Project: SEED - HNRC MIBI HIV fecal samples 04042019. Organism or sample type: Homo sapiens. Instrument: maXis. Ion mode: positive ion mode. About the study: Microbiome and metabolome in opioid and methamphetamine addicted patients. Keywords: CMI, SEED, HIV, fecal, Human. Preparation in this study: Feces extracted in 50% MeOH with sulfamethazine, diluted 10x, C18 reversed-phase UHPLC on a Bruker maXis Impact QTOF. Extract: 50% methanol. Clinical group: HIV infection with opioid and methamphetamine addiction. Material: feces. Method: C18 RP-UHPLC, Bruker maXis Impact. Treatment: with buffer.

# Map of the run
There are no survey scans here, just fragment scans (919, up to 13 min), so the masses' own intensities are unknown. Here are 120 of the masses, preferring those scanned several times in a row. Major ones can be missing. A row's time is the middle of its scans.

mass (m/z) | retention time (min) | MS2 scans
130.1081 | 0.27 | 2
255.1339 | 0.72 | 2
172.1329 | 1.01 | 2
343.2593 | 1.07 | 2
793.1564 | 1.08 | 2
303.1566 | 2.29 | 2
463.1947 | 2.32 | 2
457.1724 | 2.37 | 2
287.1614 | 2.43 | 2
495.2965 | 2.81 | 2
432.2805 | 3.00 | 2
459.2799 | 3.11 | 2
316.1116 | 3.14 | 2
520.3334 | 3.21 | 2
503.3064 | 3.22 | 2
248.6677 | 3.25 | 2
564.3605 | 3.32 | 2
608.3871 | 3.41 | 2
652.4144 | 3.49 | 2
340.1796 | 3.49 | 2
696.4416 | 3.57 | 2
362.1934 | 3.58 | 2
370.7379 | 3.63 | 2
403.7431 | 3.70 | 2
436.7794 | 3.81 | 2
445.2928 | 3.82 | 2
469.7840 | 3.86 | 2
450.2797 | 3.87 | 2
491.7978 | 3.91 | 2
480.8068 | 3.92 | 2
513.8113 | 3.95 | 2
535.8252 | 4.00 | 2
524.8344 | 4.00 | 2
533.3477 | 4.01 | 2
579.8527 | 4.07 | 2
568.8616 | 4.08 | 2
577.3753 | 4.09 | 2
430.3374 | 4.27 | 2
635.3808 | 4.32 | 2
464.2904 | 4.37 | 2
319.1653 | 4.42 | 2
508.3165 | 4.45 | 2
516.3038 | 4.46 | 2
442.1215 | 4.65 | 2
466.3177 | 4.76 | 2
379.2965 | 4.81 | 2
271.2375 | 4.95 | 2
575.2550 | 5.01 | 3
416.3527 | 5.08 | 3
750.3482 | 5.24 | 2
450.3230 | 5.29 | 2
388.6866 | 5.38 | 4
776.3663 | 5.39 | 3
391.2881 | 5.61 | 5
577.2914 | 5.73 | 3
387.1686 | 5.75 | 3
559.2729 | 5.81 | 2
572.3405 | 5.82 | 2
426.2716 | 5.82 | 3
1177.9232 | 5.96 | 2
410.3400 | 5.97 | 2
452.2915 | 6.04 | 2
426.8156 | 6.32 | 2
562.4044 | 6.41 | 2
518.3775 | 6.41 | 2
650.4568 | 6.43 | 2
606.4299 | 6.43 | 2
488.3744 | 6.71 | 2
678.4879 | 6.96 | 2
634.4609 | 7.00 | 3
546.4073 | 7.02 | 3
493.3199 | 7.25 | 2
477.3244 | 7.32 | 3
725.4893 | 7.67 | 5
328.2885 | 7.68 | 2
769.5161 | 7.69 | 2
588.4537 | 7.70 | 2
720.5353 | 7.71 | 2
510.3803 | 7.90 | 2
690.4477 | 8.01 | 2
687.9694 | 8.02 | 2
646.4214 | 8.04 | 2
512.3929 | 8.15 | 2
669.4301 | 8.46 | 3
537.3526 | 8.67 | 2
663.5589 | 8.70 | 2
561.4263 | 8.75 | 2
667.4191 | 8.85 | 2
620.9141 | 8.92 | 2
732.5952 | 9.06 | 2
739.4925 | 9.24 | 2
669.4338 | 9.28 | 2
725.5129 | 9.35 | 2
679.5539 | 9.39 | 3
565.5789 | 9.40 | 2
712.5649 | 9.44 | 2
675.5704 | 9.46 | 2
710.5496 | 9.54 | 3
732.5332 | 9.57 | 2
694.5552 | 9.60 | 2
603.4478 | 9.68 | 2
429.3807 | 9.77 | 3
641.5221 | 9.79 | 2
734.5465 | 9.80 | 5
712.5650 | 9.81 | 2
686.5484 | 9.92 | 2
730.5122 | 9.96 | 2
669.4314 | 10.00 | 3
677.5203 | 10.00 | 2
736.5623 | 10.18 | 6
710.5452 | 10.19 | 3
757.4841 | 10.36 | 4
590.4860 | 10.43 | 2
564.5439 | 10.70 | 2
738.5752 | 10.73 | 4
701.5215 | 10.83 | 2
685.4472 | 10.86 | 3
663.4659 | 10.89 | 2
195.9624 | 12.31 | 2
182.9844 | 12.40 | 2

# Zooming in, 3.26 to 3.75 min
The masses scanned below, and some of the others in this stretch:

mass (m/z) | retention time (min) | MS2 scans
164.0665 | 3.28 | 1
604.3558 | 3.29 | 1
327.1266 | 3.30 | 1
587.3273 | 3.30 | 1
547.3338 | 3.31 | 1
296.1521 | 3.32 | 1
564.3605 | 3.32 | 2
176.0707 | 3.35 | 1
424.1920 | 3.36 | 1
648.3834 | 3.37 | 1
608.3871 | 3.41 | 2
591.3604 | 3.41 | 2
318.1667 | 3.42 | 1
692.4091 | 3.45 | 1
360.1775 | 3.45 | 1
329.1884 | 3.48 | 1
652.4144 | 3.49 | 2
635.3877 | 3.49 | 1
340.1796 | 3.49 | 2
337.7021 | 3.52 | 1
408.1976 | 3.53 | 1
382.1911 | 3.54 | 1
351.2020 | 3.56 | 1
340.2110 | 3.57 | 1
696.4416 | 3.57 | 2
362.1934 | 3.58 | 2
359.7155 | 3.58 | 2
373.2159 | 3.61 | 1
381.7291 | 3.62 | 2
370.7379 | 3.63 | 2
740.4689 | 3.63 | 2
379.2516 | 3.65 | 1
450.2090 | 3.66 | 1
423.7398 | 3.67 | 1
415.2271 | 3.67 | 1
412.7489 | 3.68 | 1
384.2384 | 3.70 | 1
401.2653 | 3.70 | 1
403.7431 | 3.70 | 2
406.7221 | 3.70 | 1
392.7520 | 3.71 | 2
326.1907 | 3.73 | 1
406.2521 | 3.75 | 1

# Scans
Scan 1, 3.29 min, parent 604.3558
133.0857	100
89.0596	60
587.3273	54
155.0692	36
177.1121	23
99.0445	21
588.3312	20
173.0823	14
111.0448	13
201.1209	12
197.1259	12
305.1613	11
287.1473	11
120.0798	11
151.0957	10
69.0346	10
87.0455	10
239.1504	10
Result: Ion C26H54NO14+, likely [M+NH4]+ of C26H50O14; structure open. Confidence 0.92.
Peaks:
- 69.0346 = C4H5O+
- 89.0596 = C4H9O2+
- 99.0445 = C5H7O2+
- 111.0448 = C6H7O2+
- 133.0857 = C6H13O3+
- 151.0957 = C6H15O4+
- 155.0692 = C8H11O3+
- 177.1121 = C8H17O4+
- 287.1473 = C14H23O6+
- 587.3273 = C26H51O14+ (loss of NH3)

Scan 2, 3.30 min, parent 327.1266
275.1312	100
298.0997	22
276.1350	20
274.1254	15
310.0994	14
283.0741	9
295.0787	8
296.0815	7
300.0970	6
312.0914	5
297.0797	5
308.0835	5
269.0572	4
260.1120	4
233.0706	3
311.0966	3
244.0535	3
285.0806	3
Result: Ion C19H20ClN2O+, likely [M+H]+ of C19H19ClN2O; structure open.

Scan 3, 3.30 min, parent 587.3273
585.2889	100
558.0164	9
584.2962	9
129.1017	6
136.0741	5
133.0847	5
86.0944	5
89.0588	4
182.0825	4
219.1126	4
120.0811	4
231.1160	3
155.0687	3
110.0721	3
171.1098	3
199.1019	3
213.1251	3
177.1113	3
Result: Comes out with scan 1, and together they fit one molecule, C26H50O14, as [M+NH4]+ there and [M+H]+ here. That would make the ion C26H51O14+.

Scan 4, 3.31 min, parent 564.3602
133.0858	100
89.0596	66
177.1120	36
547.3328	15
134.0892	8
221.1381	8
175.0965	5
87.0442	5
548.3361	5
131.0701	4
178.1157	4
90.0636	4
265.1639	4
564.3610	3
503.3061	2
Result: [M+NH4]+ of dodecaethylene glycol (C24H50O13); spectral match. OCCOCCOCCOCCOCCOCCOCCOCCOCCOCCOCCOCCO No standard was run, so an isomer is possible.
Peaks:
- 87.0442 = C4H7O2+
- 89.0596 = C4H9O2+ (piece *CCOCCO)
- 131.0701 = C6H11O3+
- 133.0858 = C6H13O3+ (piece *CCOCCOCCO)
- 175.0965 = C8H15O4+
- 177.1120 = C8H17O4+ (piece *CCOCCOCCOCCO)
- 221.1381 = C10H21O5+ (piece *CCOCCOCCOCCOCCO)
- 265.1639 = C12H25O6+ (piece *CCOCCOCCOCCOCCOCCO)
- 503.3061 = C22H47O12+ (piece *OCCOCCOCCOCCOCCOCCOCCOCCOCCOCCOCCO)
- 547.3328 = C24H51O13+ (loss of NH3)
- 564.3610 = C24H54NO13+ (precursor)

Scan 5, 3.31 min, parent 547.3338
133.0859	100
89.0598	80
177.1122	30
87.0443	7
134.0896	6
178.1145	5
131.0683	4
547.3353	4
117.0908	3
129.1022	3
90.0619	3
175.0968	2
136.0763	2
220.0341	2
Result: Elutes with scan 4, and together they fit one molecule, C24H50O13, as [M+NH4]+ there and [M+H]+ here. Tentatively dodecaethylene glycol, OCCOCCOCCOCCOCCOCCOCCOCCOCCOCCOCCOCCO (C24H50O13, [M+H]+). Confidence 0.69. Class: Organooxygen compounds.
Possible structures for C24H50O13 [M+H]+ (probability):
- 0.69 dodecaethylene glycol, OCCOCCOCCOCCOCCOCCOCCOCCOCCOCCOCCOCCO
- 0.31 not listed
Peaks:
- 87.0443 = C4H7O2+
- 89.0598 = C4H9O2+
- 133.0859 = C6H13O3+
- 177.1122 = C8H17O4+
- 547.3353 = C24H51O13+ (precursor)

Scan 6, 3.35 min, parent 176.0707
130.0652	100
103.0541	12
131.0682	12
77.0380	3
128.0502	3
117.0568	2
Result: Likely Indole-3-acetic acid, O=C(O)Cc1c[nH]c2ccccc12 (C10H9NO2, [M+H]+). Confidence 0.71. Class: Indoles and derivatives.
Possible structures for C10H9NO2 [M+H]+ (probability):
- 0.71 Indole-3-acetic acid, O=C(O)Cc1c[nH]c2ccccc12
- 0.29 not listed
Peaks:
- 103.0541 = C8H7+ (loss of C2H3NO2)
- 130.0652 = C9H8N+ indolylmethyl (quinolinium)

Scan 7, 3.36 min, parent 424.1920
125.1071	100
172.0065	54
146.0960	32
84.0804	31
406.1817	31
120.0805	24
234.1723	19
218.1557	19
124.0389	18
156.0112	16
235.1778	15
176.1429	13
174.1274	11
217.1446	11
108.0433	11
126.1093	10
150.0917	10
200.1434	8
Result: Ion C20H30N3O5S+, likely [M+H]+ of C20H29N3O5S; structure open. Confidence 0.72.
Peaks:
- 84.0804 = C5H10N+
- 108.0433 = C6H6NO+
- 120.0805 = C8H10N+
- 124.0389 = C6H6NO2+
- 125.1071 = C7H13N2+
- 146.0960 = C10H12N+
- 150.0917 = C9H12NO+
- 156.0112 = C6H6NO2S+
- 172.0065 = C6H6NO3S+
- 174.1274 = C12H16N+
- 176.1429 = C12H18N+
- 200.1434 = C14H18N+
- 217.1446 = C11H21O4+
- 218.1557 = C11H24NOS+
- 406.1817 = C20H28N3O4S+ (loss of H2O)

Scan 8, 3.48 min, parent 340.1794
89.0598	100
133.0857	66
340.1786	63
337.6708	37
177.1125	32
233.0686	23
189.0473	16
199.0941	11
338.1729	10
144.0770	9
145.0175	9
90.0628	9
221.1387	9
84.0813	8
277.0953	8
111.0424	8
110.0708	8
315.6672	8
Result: Tentative composition C14H30NO6S+. A better scan would help confirm this. Confidence 0.74.
Peaks:
- 84.0813 = C5H10N+
- 89.0598 = C4H9O2+
- 111.0424 = C6H7O2+
- 133.0857 = C6H13O3+
- 177.1125 = C8H17O4+ (loss of C6H13NO2S)
- 221.1387 = C10H21O5+ (loss of C4H9NOS)

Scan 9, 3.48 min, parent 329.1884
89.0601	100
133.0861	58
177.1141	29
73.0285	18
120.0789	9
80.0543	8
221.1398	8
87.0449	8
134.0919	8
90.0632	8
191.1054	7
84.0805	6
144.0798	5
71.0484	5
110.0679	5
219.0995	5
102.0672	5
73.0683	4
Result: Fragments with one fitting formula: 89.0601 C4H9O2+, 87.0449 C4H7O2+, 84.0805 C5H10N+, 73.0285 C3H5O2+. No formula scored well. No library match.

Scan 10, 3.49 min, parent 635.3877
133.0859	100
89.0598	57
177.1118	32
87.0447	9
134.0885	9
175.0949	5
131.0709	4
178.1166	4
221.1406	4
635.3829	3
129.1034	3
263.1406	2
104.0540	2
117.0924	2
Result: Likely HO-PEG14-OH, OCCOCCOCCOCCOCCOCCOCCOCCOCCOCCOCCOCCOCCOCCO (C28H58O15, [M+H]+). Confidence 0.80.
Possible structures for C28H58O15 [M+H]+ (probability):
- 0.80 HO-PEG14-OH, OCCOCCOCCOCCOCCOCCOCCOCCOCCOCCOCCOCCOCCOCCO
- 0.20 not listed
Peaks:
- 87.0447 = C4H7O2+
- 89.0598 = C4H9O2+ (piece *CCOCCO)
- 131.0709 = C6H11O3+
- 133.0859 = C6H13O3+ (piece *CCOCCOCCO)
- 175.0949 = C8H15O4+
- 177.1118 = C8H17O4+ (piece *CCOCCOCCOCCO)
- 635.3829 = C28H59O15+ (precursor)

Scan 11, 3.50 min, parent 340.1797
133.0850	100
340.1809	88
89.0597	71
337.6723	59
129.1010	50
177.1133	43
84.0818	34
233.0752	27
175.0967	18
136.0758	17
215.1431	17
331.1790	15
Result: Tentative composition C14H30NO6S+. A better scan would help confirm this. Confidence 0.74.
Peaks:
- 84.0818 = C5H10N+
- 89.0597 = C4H9O2+
- 133.0850 = C6H13O3+
- 136.0758 = C8H10NO+
- 175.0967 = C8H15O4+ (loss of C6H15NO2S)
- 177.1133 = C8H17O4+ (loss of C6H13NO2S)
- 340.1809 = C14H30NO6S+ (precursor)

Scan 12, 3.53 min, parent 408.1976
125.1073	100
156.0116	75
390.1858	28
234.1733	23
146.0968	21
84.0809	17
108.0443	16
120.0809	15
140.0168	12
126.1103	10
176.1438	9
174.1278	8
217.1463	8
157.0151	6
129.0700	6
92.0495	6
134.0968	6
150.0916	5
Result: Tentatively CC(C)(O)CN(CC(O)C(N)Cc1ccccc1)S(=O)(=O)c1ccc(N)cc1 (C20H29N3O4S, [M+H]+). Confidence 0.54. Class: Benzene and substituted derivatives.
Possible structures for C20H29N3O4S [M+H]+ (probability):
- 0.54 CC(C)(O)CN(CC(O)C(N)Cc1ccccc1)S(=O)(=O)c1ccc(N)cc1
- 0.46 not listed
Peaks:
- 84.0809 = C5H10N+
- 92.0495 = C6H6N+
- 108.0443 = C6H6NO+
- 120.0809 = C8H10N+
- 125.1073 = C7H13N2+
- 129.0700 = C10H9+
- 134.0968 = C9H12N+
- 140.0168 = C6H6NOS+
- 146.0968 = C10H12N+
- 150.0916 = C9H12NO+
- 156.0116 = C6H6NO2S+
- 174.1278 = C12H16N+
- 176.1438 = C12H18N+
- 390.1858 = C20H28N3O3S+ (loss of H2O)

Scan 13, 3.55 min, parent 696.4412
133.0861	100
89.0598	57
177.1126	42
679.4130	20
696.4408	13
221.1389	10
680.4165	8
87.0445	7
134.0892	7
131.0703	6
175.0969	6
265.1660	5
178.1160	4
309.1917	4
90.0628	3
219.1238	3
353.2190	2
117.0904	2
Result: Likely HO-PEG15-OH, OCCOCCOCCOCCOCCOCCOCCOCCOCCOCCOCCOCCOCCOCCOCCO (C30H62O16, [M+NH4]+). Confidence 0.76. Class: Organooxygen compounds.
Possible structures for C30H62O16 [M+NH4]+ (probability):
- 0.76 HO-PEG15-OH, OCCOCCOCCOCCOCCOCCOCCOCCOCCOCCOCCOCCOCCOCCOCCO
- 0.24 not listed
Peaks:
- 87.0445 = C4H7O2+
- 89.0598 = C4H9O2+ (piece *CCOCCO)
- 131.0703 = C6H11O3+
- 133.0861 = C6H13O3+ (piece *CCOCCOCCO)
- 175.0969 = C8H15O4+
- 177.1126 = C8H17O4+ (piece *CCOCCOCCOCCO)
- 221.1389 = C10H21O5+ (piece *CCOCCOCCOCCOCCO)
- 679.4130 = C30H63O16+ (loss of NH3)
- 696.4408 = C30H66NO16+ (precursor)

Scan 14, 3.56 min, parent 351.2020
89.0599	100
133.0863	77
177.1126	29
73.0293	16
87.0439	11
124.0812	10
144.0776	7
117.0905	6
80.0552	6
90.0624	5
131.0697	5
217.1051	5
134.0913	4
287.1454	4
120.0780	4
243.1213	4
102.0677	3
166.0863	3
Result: Fragments with one fitting formula: 89.0599 C4H9O2+, 87.0439 C4H7O2+, 73.0293 C3H5O2+. No formula scored well. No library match.

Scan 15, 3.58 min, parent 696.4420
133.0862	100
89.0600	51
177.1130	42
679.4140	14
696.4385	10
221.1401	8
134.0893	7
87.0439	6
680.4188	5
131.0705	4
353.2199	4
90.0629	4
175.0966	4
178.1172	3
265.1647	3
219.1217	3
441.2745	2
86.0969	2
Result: Tentatively HO-PEG15-OH, OCCOCCOCCOCCOCCOCCOCCOCCOCCOCCOCCOCCOCCOCCOCCO (C30H62O16, [M+NH4]+). A better scan would help confirm this. Confidence 0.64.
Possible structures for C30H62O16 [M+NH4]+ (probability):
- 0.64 HO-PEG15-OH, OCCOCCOCCOCCOCCOCCOCCOCCOCCOCCOCCOCCOCCOCCOCCO
- 0.36 not listed
Peaks:
- 87.0439 = C4H7O2+
- 89.0600 = C4H9O2+
- 131.0705 = C6H11O3+
- 133.0862 = C6H13O3+
- 177.1130 = C8H17O4+
- 679.4140 = C30H63O16+ (loss of NH3)
- 696.4385 = C30H66NO16+ (precursor)

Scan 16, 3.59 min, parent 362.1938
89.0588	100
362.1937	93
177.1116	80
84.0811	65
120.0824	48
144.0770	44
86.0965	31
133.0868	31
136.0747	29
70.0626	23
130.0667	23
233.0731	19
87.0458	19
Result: Fragments with one fitting formula: 89.0588 C4H9O2+, 86.0965 C5H12N+, 84.0811 C5H10N+. No formula scored well. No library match.

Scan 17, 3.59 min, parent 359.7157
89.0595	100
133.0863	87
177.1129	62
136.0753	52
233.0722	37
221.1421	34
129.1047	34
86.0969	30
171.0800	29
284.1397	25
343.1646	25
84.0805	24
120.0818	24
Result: Fragments with one fitting formula: 89.0595 C4H9O2+, 86.0969 C5H12N+, 84.0805 C5H10N+. No formula scored well. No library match.

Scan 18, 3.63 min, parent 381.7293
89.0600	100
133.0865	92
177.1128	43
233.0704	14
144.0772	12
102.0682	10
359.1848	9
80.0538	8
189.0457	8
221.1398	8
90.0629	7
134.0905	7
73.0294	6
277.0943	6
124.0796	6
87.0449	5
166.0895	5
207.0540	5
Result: Fragments with one fitting formula: 89.0600 C4H9O2+, 87.0449 C4H7O2+, 73.0294 C3H5O2+. No formula scored well. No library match.

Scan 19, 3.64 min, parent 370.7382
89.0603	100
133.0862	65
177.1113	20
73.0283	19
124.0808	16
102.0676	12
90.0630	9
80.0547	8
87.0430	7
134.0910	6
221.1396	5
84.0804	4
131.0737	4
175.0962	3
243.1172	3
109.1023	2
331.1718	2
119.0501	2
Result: Fragments with one fitting formula: 89.0603 C4H9O2+, 87.0430 C4H7O2+, 73.0283 C3H5O2+. No formula scored well. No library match.

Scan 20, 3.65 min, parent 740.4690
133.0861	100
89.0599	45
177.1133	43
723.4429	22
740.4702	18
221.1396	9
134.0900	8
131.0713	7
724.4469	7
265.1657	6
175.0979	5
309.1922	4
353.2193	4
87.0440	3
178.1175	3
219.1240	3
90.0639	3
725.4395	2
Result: Tentatively HO-PEG16-OH, OCCOCCOCCOCCOCCOCCOCCOCCOCCOCCOCCOCCOCCOCCOCCOCCO (C32H66O17, [M+NH4]+). Confidence 0.69.
Possible structures for C32H66O17 [M+NH4]+ (probability):
- 0.69 HO-PEG16-OH, OCCOCCOCCOCCOCCOCCOCCOCCOCCOCCOCCOCCOCCOCCOCCOCCO
- 0.31 not listed
Peaks:
- 89.0599 = C4H9O2+
- 131.0713 = C6H11O3+
- 133.0861 = C6H13O3+
- 177.1133 = C8H17O4+
- 221.1396 = C10H21O5+
- 265.1657 = C12H25O6+
- 740.4702 = C32H70NO17+ (precursor)

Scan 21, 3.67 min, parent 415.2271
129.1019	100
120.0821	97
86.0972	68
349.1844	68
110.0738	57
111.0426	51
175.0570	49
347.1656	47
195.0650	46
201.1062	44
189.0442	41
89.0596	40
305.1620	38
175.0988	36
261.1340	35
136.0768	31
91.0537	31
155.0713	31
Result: Tentative composition C23H31N2O5+. A better scan would help confirm this. Confidence 0.53.
Peaks:
- 86.0972 = C5H12N+
- 91.0537 = C7H7+
- 111.0426 = C6H7O2+
- 129.1019 = C6H13N2O+
- 136.0768 = C8H10NO+
- 155.0713 = C8H11O3+
- 195.0650 = C10H11O4+

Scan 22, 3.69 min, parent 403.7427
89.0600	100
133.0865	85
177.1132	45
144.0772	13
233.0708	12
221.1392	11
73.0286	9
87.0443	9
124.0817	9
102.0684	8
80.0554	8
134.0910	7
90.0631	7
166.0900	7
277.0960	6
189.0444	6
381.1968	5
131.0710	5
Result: Fragments with one fitting formula: 89.0600 C4H9O2+, 87.0443 C4H7O2+, 73.0286 C3H5O2+. No formula scored well. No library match.

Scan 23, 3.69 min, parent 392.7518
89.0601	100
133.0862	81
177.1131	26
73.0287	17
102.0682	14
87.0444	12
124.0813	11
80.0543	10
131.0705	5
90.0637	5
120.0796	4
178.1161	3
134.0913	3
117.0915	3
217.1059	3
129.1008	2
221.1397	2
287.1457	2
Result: Fragments with one fitting formula: 89.0601 C4H9O2+, 87.0444 C4H7O2+, 73.0287 C3H5O2+. No formula scored well. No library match.

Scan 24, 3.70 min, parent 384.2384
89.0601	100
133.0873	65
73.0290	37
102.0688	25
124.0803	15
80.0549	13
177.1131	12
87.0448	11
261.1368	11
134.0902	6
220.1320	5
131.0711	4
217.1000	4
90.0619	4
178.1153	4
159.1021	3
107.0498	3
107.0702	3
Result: Formula candidates: C20H34NO6+ 0.58. If C20H34NO6+: assigned product ions: 220.1320 C13H18NO2+, 177.1131 C8H17O4+, 131.0711 C6H11O3+, 89.0601 C4H9O2+, 87.0448 C4H7O2+, 73.0290 C3H5O2+. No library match.

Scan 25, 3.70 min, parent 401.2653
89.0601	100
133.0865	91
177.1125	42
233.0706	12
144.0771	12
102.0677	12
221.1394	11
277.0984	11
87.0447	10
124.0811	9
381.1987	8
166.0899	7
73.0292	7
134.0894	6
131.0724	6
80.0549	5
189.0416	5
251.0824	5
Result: Fragments with one fitting formula: 89.0601 C4H9O2+, 87.0447 C4H7O2+, 73.0292 C3H5O2+. Formula candidates: C20H37N2O6+ 0.20. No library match.

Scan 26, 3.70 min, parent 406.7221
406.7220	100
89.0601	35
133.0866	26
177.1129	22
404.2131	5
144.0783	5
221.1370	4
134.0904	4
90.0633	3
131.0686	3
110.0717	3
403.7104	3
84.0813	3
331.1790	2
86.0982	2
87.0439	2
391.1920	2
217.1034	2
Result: Fragments with one fitting formula: 89.0601 C4H9O2+, 87.0439 C4H7O2+, 84.0813 C5H10N+. No formula scored well. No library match.

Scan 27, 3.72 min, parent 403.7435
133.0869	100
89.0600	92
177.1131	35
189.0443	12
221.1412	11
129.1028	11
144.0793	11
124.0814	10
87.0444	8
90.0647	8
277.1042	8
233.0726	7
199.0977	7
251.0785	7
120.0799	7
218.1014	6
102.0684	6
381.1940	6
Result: Fragments with one fitting formula: 89.0600 C4H9O2+, 87.0444 C4H7O2+. No formula scored well. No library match.

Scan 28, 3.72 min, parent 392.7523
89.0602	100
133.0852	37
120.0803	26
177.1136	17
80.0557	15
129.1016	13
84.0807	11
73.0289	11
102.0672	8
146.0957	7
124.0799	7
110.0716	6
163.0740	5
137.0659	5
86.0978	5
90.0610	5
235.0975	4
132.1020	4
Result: Fragments with one fitting formula: 89.0602 C4H9O2+, 84.0807 C5H10N+, 73.0289 C3H5O2+. No formula scored well. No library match.

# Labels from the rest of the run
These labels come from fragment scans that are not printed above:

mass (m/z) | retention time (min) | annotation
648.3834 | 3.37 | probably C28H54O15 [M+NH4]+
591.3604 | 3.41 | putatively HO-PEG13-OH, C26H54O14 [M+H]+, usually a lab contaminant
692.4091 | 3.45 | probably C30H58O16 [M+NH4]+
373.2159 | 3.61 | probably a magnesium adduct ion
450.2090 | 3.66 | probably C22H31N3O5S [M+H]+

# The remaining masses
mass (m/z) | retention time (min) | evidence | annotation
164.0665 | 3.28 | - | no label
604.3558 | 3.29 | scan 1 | probably C26H50O14 [M+NH4]+
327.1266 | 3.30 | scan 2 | probably C19H19ClN2O [M+H]+
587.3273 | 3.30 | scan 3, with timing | probably [M+H]+ of the molecule that gives 604.3558 (C26H50O14)
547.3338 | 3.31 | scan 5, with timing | probably [M+H]+ of the molecule that gives 564.3605 (putatively dodecaethylene glycol), usually a lab contaminant
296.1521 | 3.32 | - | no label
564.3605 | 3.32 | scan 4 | putatively dodecaethylene glycol, C24H50O13 [M+NH4]+, usually a lab contaminant
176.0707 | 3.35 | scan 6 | likely Indole-3-acetic acid, C10H9NO2 [M+H]+
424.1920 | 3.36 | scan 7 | probably C20H29N3O5S [M+H]+
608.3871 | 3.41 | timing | probably [M+NH4]+ of the molecule that gives 591.3604 (putatively HO-PEG13-OH), usually a lab contaminant
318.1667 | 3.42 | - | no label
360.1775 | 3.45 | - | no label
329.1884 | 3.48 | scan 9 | no label
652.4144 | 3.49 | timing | probably [M+NH4]+ of the molecule that gives 635.3877 (likely HO-PEG14-OH), usually a lab contaminant
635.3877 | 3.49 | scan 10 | likely HO-PEG14-OH, C28H58O15 [M+H]+, usually a lab contaminant
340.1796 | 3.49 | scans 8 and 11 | tentatively C14H30NO6S+
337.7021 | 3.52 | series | probably a PEG-type polymer or detergent, one of a series with steps of C2H4O
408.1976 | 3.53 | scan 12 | tentatively CC(C)(O)CN(CC(O)C(N)Cc1ccccc1)S(=O)(=O)c1ccc(N)cc1, C20H29N3O4S [M+H]+
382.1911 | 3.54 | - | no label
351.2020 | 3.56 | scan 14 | no label
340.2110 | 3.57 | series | probably a PEG-type polymer or detergent, one of a series with steps of C2H4O
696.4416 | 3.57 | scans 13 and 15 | likely HO-PEG15-OH, C30H62O16 [M+NH4]+, usually a lab contaminant
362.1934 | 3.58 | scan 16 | no label
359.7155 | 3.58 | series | probably a PEG-type polymer or detergent, one of a series with steps of C2H4O
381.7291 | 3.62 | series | probably a PEG-type polymer or detergent, one of a series with steps of C2H4O
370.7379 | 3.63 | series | probably a PEG-type polymer or detergent, one of a series with steps of C2H4O
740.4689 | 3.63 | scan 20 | tentatively HO-PEG16-OH, C32H66O17 [M+NH4]+, usually a lab contaminant
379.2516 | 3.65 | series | probably a PEG-type polymer or detergent, one of a series with steps of C2H4O
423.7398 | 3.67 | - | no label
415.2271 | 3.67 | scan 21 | tentatively C23H31N2O5+
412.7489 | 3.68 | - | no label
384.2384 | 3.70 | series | probably a PEG-type polymer or detergent, one of a series with steps of C2H4O
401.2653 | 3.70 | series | probably a PEG-type polymer or detergent, one of a series with steps of C2H4O
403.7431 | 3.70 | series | probably a PEG-type polymer or detergent, one of a series with steps of C2H4O
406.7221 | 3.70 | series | probably a PEG-type polymer or detergent, one of a series with steps of C2H4O
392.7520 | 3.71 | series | probably a PEG-type polymer or detergent, one of a series with steps of C2H4O
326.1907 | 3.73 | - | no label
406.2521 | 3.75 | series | probably a PEG-type polymer or detergent, one of a series with steps of C2H4O

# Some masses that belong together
- At 3.29 min, 2 masses probably come from one molecule, C26H50O14: 604.3558 [M+NH4]+ and 587.3273 [M+H]+.
- At 3.32 min, 2 masses probably come from one molecule, putatively dodecaethylene glycol (C24H50O13), usually a lab contaminant: 564.3605 [M+NH4]+ and 547.3338 [M+H]+.
- At 3.41 min, 2 masses probably come from one molecule, putatively HO-PEG13-OH (C26H54O14), usually a lab contaminant: 591.3604 [M+H]+ and 608.3871 [M+NH4]+.
- At 3.49 min, 2 masses probably come from one molecule, likely HO-PEG14-OH (C28H58O15), usually a lab contaminant: 635.3877 [M+H]+ and 652.4144 [M+NH4]+.